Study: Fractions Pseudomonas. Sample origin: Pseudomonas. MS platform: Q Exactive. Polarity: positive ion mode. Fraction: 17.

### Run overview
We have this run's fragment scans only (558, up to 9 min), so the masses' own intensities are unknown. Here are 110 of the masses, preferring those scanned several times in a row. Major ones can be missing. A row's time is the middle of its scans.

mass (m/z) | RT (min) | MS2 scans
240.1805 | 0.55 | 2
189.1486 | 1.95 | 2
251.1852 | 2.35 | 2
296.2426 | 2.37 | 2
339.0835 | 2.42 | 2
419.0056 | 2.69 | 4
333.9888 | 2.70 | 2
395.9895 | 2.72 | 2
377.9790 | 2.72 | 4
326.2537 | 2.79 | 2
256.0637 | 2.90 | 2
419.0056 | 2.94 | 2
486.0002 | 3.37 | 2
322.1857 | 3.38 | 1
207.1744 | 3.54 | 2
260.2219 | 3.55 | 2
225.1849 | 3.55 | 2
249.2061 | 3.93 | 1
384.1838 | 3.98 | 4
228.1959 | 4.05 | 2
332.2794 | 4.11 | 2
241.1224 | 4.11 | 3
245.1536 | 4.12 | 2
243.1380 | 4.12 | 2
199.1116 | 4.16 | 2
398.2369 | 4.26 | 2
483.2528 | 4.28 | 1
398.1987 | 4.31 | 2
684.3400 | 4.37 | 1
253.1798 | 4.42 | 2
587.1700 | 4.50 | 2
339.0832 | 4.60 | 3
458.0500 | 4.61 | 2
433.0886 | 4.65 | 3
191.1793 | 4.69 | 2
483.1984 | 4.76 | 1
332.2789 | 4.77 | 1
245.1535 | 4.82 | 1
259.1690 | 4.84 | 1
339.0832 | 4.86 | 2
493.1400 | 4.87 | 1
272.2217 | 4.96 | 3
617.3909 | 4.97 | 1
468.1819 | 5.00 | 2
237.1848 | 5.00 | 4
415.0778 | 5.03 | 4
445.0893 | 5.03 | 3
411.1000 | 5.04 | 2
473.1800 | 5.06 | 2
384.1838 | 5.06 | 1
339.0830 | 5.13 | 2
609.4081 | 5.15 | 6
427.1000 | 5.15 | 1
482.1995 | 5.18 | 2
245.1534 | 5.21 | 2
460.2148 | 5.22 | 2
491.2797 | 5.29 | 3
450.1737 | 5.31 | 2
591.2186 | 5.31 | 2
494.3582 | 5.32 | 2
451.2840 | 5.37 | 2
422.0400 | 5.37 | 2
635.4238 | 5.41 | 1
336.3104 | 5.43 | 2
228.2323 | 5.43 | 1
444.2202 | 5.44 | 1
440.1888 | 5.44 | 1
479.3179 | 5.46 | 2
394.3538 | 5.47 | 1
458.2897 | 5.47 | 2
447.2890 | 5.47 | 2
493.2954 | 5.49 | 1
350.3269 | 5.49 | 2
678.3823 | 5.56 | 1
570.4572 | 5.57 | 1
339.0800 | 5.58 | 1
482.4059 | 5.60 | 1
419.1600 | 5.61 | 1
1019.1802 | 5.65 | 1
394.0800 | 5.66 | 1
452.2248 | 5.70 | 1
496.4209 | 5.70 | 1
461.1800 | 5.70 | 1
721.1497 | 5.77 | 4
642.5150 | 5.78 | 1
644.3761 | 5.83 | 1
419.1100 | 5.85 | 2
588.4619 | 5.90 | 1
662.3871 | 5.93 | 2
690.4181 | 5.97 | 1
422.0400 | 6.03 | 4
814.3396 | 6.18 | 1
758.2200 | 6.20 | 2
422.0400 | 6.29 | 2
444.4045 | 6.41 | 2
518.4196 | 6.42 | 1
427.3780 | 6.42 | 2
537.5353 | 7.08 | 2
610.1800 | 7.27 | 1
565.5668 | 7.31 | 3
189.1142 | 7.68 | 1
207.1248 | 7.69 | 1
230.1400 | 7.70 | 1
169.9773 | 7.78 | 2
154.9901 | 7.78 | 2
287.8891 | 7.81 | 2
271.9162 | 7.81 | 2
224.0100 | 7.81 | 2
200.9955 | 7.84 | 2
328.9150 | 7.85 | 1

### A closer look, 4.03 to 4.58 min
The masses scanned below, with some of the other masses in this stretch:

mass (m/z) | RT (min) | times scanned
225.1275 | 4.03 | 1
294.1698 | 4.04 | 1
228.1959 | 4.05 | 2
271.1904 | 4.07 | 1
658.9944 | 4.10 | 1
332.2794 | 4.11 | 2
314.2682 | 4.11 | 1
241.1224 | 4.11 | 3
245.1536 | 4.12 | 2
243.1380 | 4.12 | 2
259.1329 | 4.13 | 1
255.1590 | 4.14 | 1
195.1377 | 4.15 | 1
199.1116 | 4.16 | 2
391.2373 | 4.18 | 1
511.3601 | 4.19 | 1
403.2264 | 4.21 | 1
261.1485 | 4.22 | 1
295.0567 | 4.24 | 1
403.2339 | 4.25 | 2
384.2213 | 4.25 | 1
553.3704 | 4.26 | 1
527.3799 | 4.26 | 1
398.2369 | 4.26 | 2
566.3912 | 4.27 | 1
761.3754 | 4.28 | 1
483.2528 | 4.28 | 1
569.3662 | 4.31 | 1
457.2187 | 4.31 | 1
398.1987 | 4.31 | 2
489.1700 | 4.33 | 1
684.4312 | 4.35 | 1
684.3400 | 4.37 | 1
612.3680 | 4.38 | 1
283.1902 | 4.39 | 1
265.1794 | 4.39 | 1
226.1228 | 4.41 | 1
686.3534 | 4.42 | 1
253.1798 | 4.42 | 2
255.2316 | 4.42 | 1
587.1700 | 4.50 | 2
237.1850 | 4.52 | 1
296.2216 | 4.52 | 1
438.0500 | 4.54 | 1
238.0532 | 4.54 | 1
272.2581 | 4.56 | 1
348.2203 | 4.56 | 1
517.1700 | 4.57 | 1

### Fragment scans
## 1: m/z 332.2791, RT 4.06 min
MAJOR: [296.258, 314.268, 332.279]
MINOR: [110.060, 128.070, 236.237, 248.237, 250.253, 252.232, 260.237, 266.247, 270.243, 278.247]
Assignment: Ion C18H38NO4+, likely [M+H]+ of C18H37NO4; structure open. (p = 0.93).
Fragment ions: 332.279 C18H38NO4+ precursor; 314.268 C18H36NO3+ (H2O lost); 296.258 C18H34NO2+ (2 H2O lost); 278.247 C18H32NO+ (3 H2O lost); 270.243 C16H32NO2+ (C2H6O2 lost); 266.247 C17H32NO+; 260.237 C18H30N+; 252.232 C16H30NO+; 250.253 C17H32N+; 248.237 C17H30N+; 236.237 C16H30N+; 128.070 C6H10NO2+; 110.060 C6H8NO+

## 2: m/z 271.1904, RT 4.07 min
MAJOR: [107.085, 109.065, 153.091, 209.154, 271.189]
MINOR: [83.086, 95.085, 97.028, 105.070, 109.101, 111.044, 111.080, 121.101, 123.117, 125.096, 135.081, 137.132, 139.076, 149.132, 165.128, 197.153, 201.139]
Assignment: Ion C15H27O4+, likely [M+H]+ of C15H26O4; structure open. (p = 0.85).
Candidates for C15H26O4 [M+H]+, with the chance of each: Ethylene brassylate, O=C1CCCCCCCCCCCC(=O)OCCO1: 0.16; ethyl 8-tert-butyl-1,4-dioxaspiro[4.5]decane-6-carboxylate, CCOC(=O)C1CC(C(C)(C)C)CCC12OCCO2: 0.04; none of these: 0.80
Fragment ions: 271.189 C15H27O4+ precursor; 209.154 C13H21O2+ (C2H6O2 lost); 197.153 C12H21O2+ (C3H6O2 lost); 165.128 C11H17O+; 153.091 C9H13O2+; 149.132 C11H17+; 139.076 C8H11O2+; 137.132 C10H17+; 135.081 C9H11O+; 125.096 C8H13O+; 123.117 C9H15+; 121.101 C9H13+; 111.080 C7H11O+; 111.044 C6H7O2+; 109.101 C8H13+; 109.065 C7H9O+; 107.085 C8H11+; 105.070 C8H9+; 97.028 C5H5O2+; 95.085 C7H11+; 83.086 C6H11+

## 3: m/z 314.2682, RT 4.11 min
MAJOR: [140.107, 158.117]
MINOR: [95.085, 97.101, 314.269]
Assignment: Ion formula C18H36NO3+; adduct and structure open. (p = 1.00).
Fragment ions: 314.269 C18H36NO3+ precursor; 158.117 C8H16NO2+; 140.107 C8H14NO+; 97.101 C7H13+; 95.085 C7H11+

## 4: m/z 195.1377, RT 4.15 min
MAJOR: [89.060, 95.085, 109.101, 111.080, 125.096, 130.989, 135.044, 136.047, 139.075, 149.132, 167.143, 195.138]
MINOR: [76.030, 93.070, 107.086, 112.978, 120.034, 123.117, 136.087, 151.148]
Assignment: Ion formula C12H19O2+; adduct and structure open. (p = 1.00).
Fragment ions: 195.138 C12H19O2+ precursor; 167.143 C11H19O+ (CO lost); 151.148 C11H19+ (CO2 lost); 149.132 C11H17+ (CH2O2 lost); 139.075 C8H11O2+ (C4H8 lost); 125.096 C8H13O+ (C4H6O lost); 123.117 C9H15+ (C3H4O2 lost); 111.080 C7H11O+ (C5H8O lost); 109.101 C8H13+ (C4H6O2 lost); 107.086 C8H11+ (C4H8O2 lost); 95.085 C7H11+; 93.070 C7H9+

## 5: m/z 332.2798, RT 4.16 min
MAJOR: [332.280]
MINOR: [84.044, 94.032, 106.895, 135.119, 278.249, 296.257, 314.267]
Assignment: Tentative composition C18H38NO4+. This ion alone may not settle the call. (p = 0.85).
Fragment ions: 332.280 C18H38NO4+ precursor; 296.257 C18H34NO2+ (2 H2O lost); 278.249 C18H32NO+ (3 H2O lost); 84.044 C4H6NO+

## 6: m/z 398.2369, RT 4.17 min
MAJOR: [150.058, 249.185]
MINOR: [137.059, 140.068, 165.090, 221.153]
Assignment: Tentative composition C21H36NO4S+. (p = 0.61).
Fragment ions: 249.185 C16H25O2+; 221.153 C14H21O2+; 165.090 C10H13O2+; 150.058 C5H12NO2S+; 137.059 C8H9O2+

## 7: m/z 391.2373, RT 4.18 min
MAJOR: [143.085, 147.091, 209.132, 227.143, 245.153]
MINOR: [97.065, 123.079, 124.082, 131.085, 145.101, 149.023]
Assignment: Tentative composition C25H31N2O2+. (p = 0.80).
Fragment ions: 245.153 C16H21O2+; 227.143 C16H19O+; 209.132 C16H17+; 147.091 C9H11N2+; 145.101 C11H13+; 143.085 C11H11+; 131.085 C10H11+; 97.065 C6H9O+

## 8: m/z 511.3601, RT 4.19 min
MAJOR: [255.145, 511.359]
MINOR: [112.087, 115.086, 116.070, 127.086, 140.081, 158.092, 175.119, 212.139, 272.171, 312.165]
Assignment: Tentative composition C25H47N6O5+. (p = 0.60).
Fragment ions: 511.359 C25H47N6O5+ precursor; 312.165 C13H22N5O4+; 272.171 C11H22N5O3+; 255.145 C11H19N4O3+; 212.139 C10H18N3O2+; 175.119 C6H15N4O2+; 158.092 C6H12N3O2+; 140.081 C6H10N3O+; 127.086 C6H11N2O+; 116.070 C5H10NO2+; 115.086 C5H11N2O+; 112.087 C5H10N3+

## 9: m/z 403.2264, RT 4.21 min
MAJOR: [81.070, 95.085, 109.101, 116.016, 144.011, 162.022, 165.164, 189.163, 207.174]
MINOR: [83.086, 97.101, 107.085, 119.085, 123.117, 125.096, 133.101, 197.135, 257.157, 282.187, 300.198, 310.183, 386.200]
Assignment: Ion C19H35N2O5S+, likely [M+H]+ of C19H34N2O5S; structure open. (p = 0.86). Class: Carboxylic acids and derivatives.
Fragment ions: 386.200 C19H32NO5S+ (NH3 lost); 310.183 C17H28NO2S+ (C2H7NO3 lost); 300.198 C16H30NO2S+; 282.187 C16H28NOS+; 257.157 C14H25O2S+; 207.174 C14H23O+; 197.135 C12H21S+; 189.163 C14H21+; 165.164 C12H21+; 162.022 C5H8NO3S+; 144.011 C5H6NO2S+; 133.101 C10H13+; 125.096 C8H13O+; 123.117 C9H15+; 119.085 C9H11+; 116.016 C4H6NOS+; 109.101 C8H13+; 107.085 C8H11+; 97.101 C7H13+; 95.085 C7H11+; 83.086 C6H11+; 81.070 C6H9+

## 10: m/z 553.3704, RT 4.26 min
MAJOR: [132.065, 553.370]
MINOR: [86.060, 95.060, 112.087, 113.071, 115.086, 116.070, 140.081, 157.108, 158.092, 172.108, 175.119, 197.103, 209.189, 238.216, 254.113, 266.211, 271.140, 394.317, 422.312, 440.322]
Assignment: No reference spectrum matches. Tentative formulas, best first: C27H49N6O6+, score 0.16. Small ions: 172.108 C7H14N3O2+, 158.092 C6H12N3O2+, 140.081 C6H10N3O+, 132.065 C5H10NO3+, 115.086 C5H11N2O+, 113.071 C5H9N2O+, 112.087 C5H10N3+, 95.060 C5H7N2+, 86.060 C4H8NO+.

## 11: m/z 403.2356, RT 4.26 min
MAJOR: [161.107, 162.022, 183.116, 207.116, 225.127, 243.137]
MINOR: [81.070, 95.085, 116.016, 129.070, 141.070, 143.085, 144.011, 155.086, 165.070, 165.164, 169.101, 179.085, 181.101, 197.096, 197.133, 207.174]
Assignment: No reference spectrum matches. No confident formula. Small ions: 169.101 C13H13+, 165.164 C12H21+, 161.107 C10H13N2+, 155.086 C12H11+, 143.085 C11H11+, 141.070 C11H9+, 129.070 C10H9+, 95.085 C7H11+, 81.070 C6H9+.

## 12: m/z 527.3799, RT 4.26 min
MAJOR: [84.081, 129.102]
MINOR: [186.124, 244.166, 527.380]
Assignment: Tentative composition C27H51N4O6+. (p = 0.62).
Fragment ions: 527.380 C27H51N4O6+ precursor; 244.166 C11H22N3O3+; 186.124 C8H16N3O2+; 129.102 C6H13N2O+; 84.081 C5H10N+

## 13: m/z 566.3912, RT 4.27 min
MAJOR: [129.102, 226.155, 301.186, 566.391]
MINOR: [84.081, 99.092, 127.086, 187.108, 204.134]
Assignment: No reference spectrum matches. Tentative formulas, best first: C29H52N5O6+, score 0.25. Small ions: 99.092 C5H11N2+, 84.081 C5H10N+.

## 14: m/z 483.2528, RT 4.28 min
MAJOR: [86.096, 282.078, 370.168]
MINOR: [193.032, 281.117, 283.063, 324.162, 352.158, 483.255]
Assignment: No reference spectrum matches. Tentative formulas, best first: C24H39N2O6S+, score 0.18. Small ions: 86.096 C5H12N+.

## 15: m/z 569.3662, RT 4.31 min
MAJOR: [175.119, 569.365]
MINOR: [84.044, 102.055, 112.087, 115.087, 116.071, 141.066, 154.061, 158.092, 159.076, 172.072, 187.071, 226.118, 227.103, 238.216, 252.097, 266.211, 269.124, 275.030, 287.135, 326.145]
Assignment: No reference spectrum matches. Tentative formulas, best first: C27H49N6O7+, score 0.62. The first would be C27H48N6O7 as [M+H]+. Under C27H49N6O7+: assigned ions: 326.145 C13H20N5O5+, 287.135 C11H19N4O5+, 269.124 C11H17N4O4+, 266.211 C16H28NO2+, 238.216 C15H28NO+, 226.118 C10H16N3O3+, 187.071 C7H11N2O4+, 175.119 C6H15N4O2+, 172.072 C6H10N3O3+, 159.076 C6H11N2O3+, 158.092 C6H12N3O2+, 154.061 C6H8N3O2+, 141.066 C6H9N2O2+, 116.071 C5H10NO2+, 115.087 C5H11N2O+, 112.087 C5H10N3+, 102.055 C4H8NO2+, 84.044 C4H6NO+.

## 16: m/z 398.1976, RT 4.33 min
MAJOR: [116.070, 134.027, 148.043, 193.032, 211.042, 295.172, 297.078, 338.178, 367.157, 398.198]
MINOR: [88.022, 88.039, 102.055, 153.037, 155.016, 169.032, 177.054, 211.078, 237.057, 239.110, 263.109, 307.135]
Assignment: Ion C20H32NO5S+, likely [M+H]+ of C20H31NO5S; structure open. (p = 0.89). Class: Carboxylic acids and derivatives.
Fragment ions: 398.198 C20H32NO5S+ precursor; 367.157 C19H27O5S+ (CH5N lost); 338.178 C18H28NO3S+ (C2H4O2 lost); 307.135 C17H23O3S+ (C3H9NO2 lost); 297.078 C14H17O5S+; 295.172 C17H27O2S+; 263.109 C15H19O2S+; 239.110 C13H19O2S+; 237.057 C12H13O3S+; 211.078 C11H15O2S+; 211.042 C10H11O3S+; 193.032 C10H9O2S+; 177.054 C10H9O3+; 169.032 C8H9O2S+; 155.016 C7H7O2S+; 153.037 C8H9OS+; 148.043 C5H10NO2S+; 134.027 C4H8NO2S+; 116.070 C5H10NO2+; 102.055 C4H8NO2+; 88.039 C3H6NO2+; 88.022 C3H6NS+

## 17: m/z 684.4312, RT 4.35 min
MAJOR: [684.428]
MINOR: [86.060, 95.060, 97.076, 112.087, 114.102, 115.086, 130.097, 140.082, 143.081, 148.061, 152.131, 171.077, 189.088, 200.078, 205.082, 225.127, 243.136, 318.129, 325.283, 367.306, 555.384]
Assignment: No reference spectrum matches. No confident formula. Small ions: 143.081 C6H11N2O2+, 130.097 C5H12N3O+, 115.086 C5H11N2O+, 114.102 C5H12N3+, 112.087 C5H10N3+, 97.076 C5H9N2+, 95.060 C5H7N2+, 86.060 C4H8NO+.

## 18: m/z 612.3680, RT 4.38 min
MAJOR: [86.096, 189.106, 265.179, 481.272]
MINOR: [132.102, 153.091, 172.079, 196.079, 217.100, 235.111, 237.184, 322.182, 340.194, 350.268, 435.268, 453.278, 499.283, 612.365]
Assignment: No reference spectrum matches. No confident formula. Small ions: 132.102 C6H14NO2+, 86.096 C5H12N+.

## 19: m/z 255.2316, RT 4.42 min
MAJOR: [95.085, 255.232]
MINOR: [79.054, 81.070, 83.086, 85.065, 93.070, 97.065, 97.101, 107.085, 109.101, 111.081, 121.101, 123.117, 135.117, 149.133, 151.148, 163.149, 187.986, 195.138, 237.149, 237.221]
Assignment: Ion formula C16H31O2+; adduct and structure open. (p = 1.00).
Fragment ions: 255.232 C16H31O2+ precursor; 237.221 C16H29O+ (H2O lost); 151.148 C11H19+; 135.117 C10H15+; 123.117 C9H15+; 121.101 C9H13+; 111.081 C7H11O+; 109.101 C8H13+; 107.085 C8H11+; 97.101 C7H13+; 97.065 C6H9O+; 95.085 C7H11+; 93.070 C7H9+; 85.065 C5H9O+; 83.086 C6H11+; 81.070 C6H9+; 79.054 C6H7+

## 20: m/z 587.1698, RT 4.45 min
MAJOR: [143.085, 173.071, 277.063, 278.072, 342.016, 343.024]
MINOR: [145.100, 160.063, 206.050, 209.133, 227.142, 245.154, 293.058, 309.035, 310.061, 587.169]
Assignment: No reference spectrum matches. Tentative formulas, best first: C28H31N2O10S+, score 0.10. Small ions: 145.100 C11H13+, 143.085 C11H11+.

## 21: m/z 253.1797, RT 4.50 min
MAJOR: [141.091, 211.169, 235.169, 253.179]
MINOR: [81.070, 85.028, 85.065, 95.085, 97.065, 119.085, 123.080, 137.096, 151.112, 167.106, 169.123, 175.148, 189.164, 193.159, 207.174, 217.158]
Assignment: Ion formula C15H25O3+; adduct and structure open. (p = 0.99).
Fragment ions: 253.179 C15H25O3+ precursor; 235.169 C15H23O2+ (H2O lost); 217.158 C15H21O+ (2 H2O lost); 211.169 C13H23O2+ (C2H2O lost); 207.174 C14H23O+ (CH2O2 lost); 193.159 C13H21O+ (C2H4O2 lost); 189.164 C14H21+ (CH2O2 + H2O lost); 175.148 C13H19+ (C2H6O3 lost); 169.123 C10H17O2+ (C5H8O lost); 167.106 C10H15O2+ (C5H10O lost); 151.112 C10H15O+; 141.091 C8H13O2+; 137.096 C9H13O+; 123.080 C8H11O+; 119.085 C9H11+; 97.065 C6H9O+; 95.085 C7H11+; 85.065 C5H9O+; 85.028 C4H5O2+; 81.070 C6H9+

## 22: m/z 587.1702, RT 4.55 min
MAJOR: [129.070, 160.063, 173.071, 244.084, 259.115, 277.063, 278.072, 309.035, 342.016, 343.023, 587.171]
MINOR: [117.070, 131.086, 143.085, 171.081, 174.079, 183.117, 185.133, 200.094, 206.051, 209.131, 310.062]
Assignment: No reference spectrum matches. Tentative formulas, best first: C24H31N2O15+, score 0.10. Small ions: 143.085 C11H11+, 129.070 C10H9+, 117.070 C9H9+.

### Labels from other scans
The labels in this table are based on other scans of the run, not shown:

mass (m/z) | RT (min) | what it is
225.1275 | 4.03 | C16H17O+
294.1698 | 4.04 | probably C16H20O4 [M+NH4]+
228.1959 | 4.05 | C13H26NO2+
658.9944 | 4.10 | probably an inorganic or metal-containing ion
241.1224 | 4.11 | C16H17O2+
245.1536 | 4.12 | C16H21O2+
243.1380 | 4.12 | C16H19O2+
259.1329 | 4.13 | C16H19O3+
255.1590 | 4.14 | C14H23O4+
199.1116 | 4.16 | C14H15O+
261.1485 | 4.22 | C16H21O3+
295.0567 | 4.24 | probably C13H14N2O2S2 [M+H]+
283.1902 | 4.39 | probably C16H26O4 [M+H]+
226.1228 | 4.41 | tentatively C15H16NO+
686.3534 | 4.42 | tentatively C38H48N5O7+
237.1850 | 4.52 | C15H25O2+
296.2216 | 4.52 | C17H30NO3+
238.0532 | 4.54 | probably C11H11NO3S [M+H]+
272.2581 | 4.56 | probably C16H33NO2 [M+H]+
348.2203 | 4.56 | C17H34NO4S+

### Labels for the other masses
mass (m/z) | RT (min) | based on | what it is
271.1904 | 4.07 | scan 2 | probably C15H26O4 [M+H]+
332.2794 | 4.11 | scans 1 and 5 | probably C18H37NO4 [M+H]+
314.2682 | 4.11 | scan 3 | C18H36NO3+
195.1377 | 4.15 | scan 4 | C12H19O2+
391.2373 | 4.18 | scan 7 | tentatively C25H31N2O2+
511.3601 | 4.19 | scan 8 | tentatively C25H47N6O5+
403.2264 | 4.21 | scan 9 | probably C19H34N2O5S [M+H]+
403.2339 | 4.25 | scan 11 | no label
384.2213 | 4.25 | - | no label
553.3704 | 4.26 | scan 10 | no label
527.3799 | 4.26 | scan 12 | tentatively C27H51N4O6+
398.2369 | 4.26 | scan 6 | tentatively C21H36NO4S+
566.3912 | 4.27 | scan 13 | no label
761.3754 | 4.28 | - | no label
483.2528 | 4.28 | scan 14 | no label
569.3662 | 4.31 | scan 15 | no label
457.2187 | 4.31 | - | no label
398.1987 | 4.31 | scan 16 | probably C20H31NO5S [M+H]+
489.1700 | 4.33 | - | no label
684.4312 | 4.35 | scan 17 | no label
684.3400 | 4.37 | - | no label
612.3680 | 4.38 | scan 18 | no label
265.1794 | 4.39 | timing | probably [M+H-H2O]+ of the molecule that gives 283.1902 (C16H26O4)
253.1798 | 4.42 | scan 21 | C15H25O3+
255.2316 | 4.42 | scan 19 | C16H31O2+
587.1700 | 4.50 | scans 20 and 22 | no label
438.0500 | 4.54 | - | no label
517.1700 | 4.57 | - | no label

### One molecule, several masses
- At 4.39 min, 2 masses probably come from one molecule, C16H26O4: 283.1902 [M+H]+ and 265.1794 [M+H-H2O]+.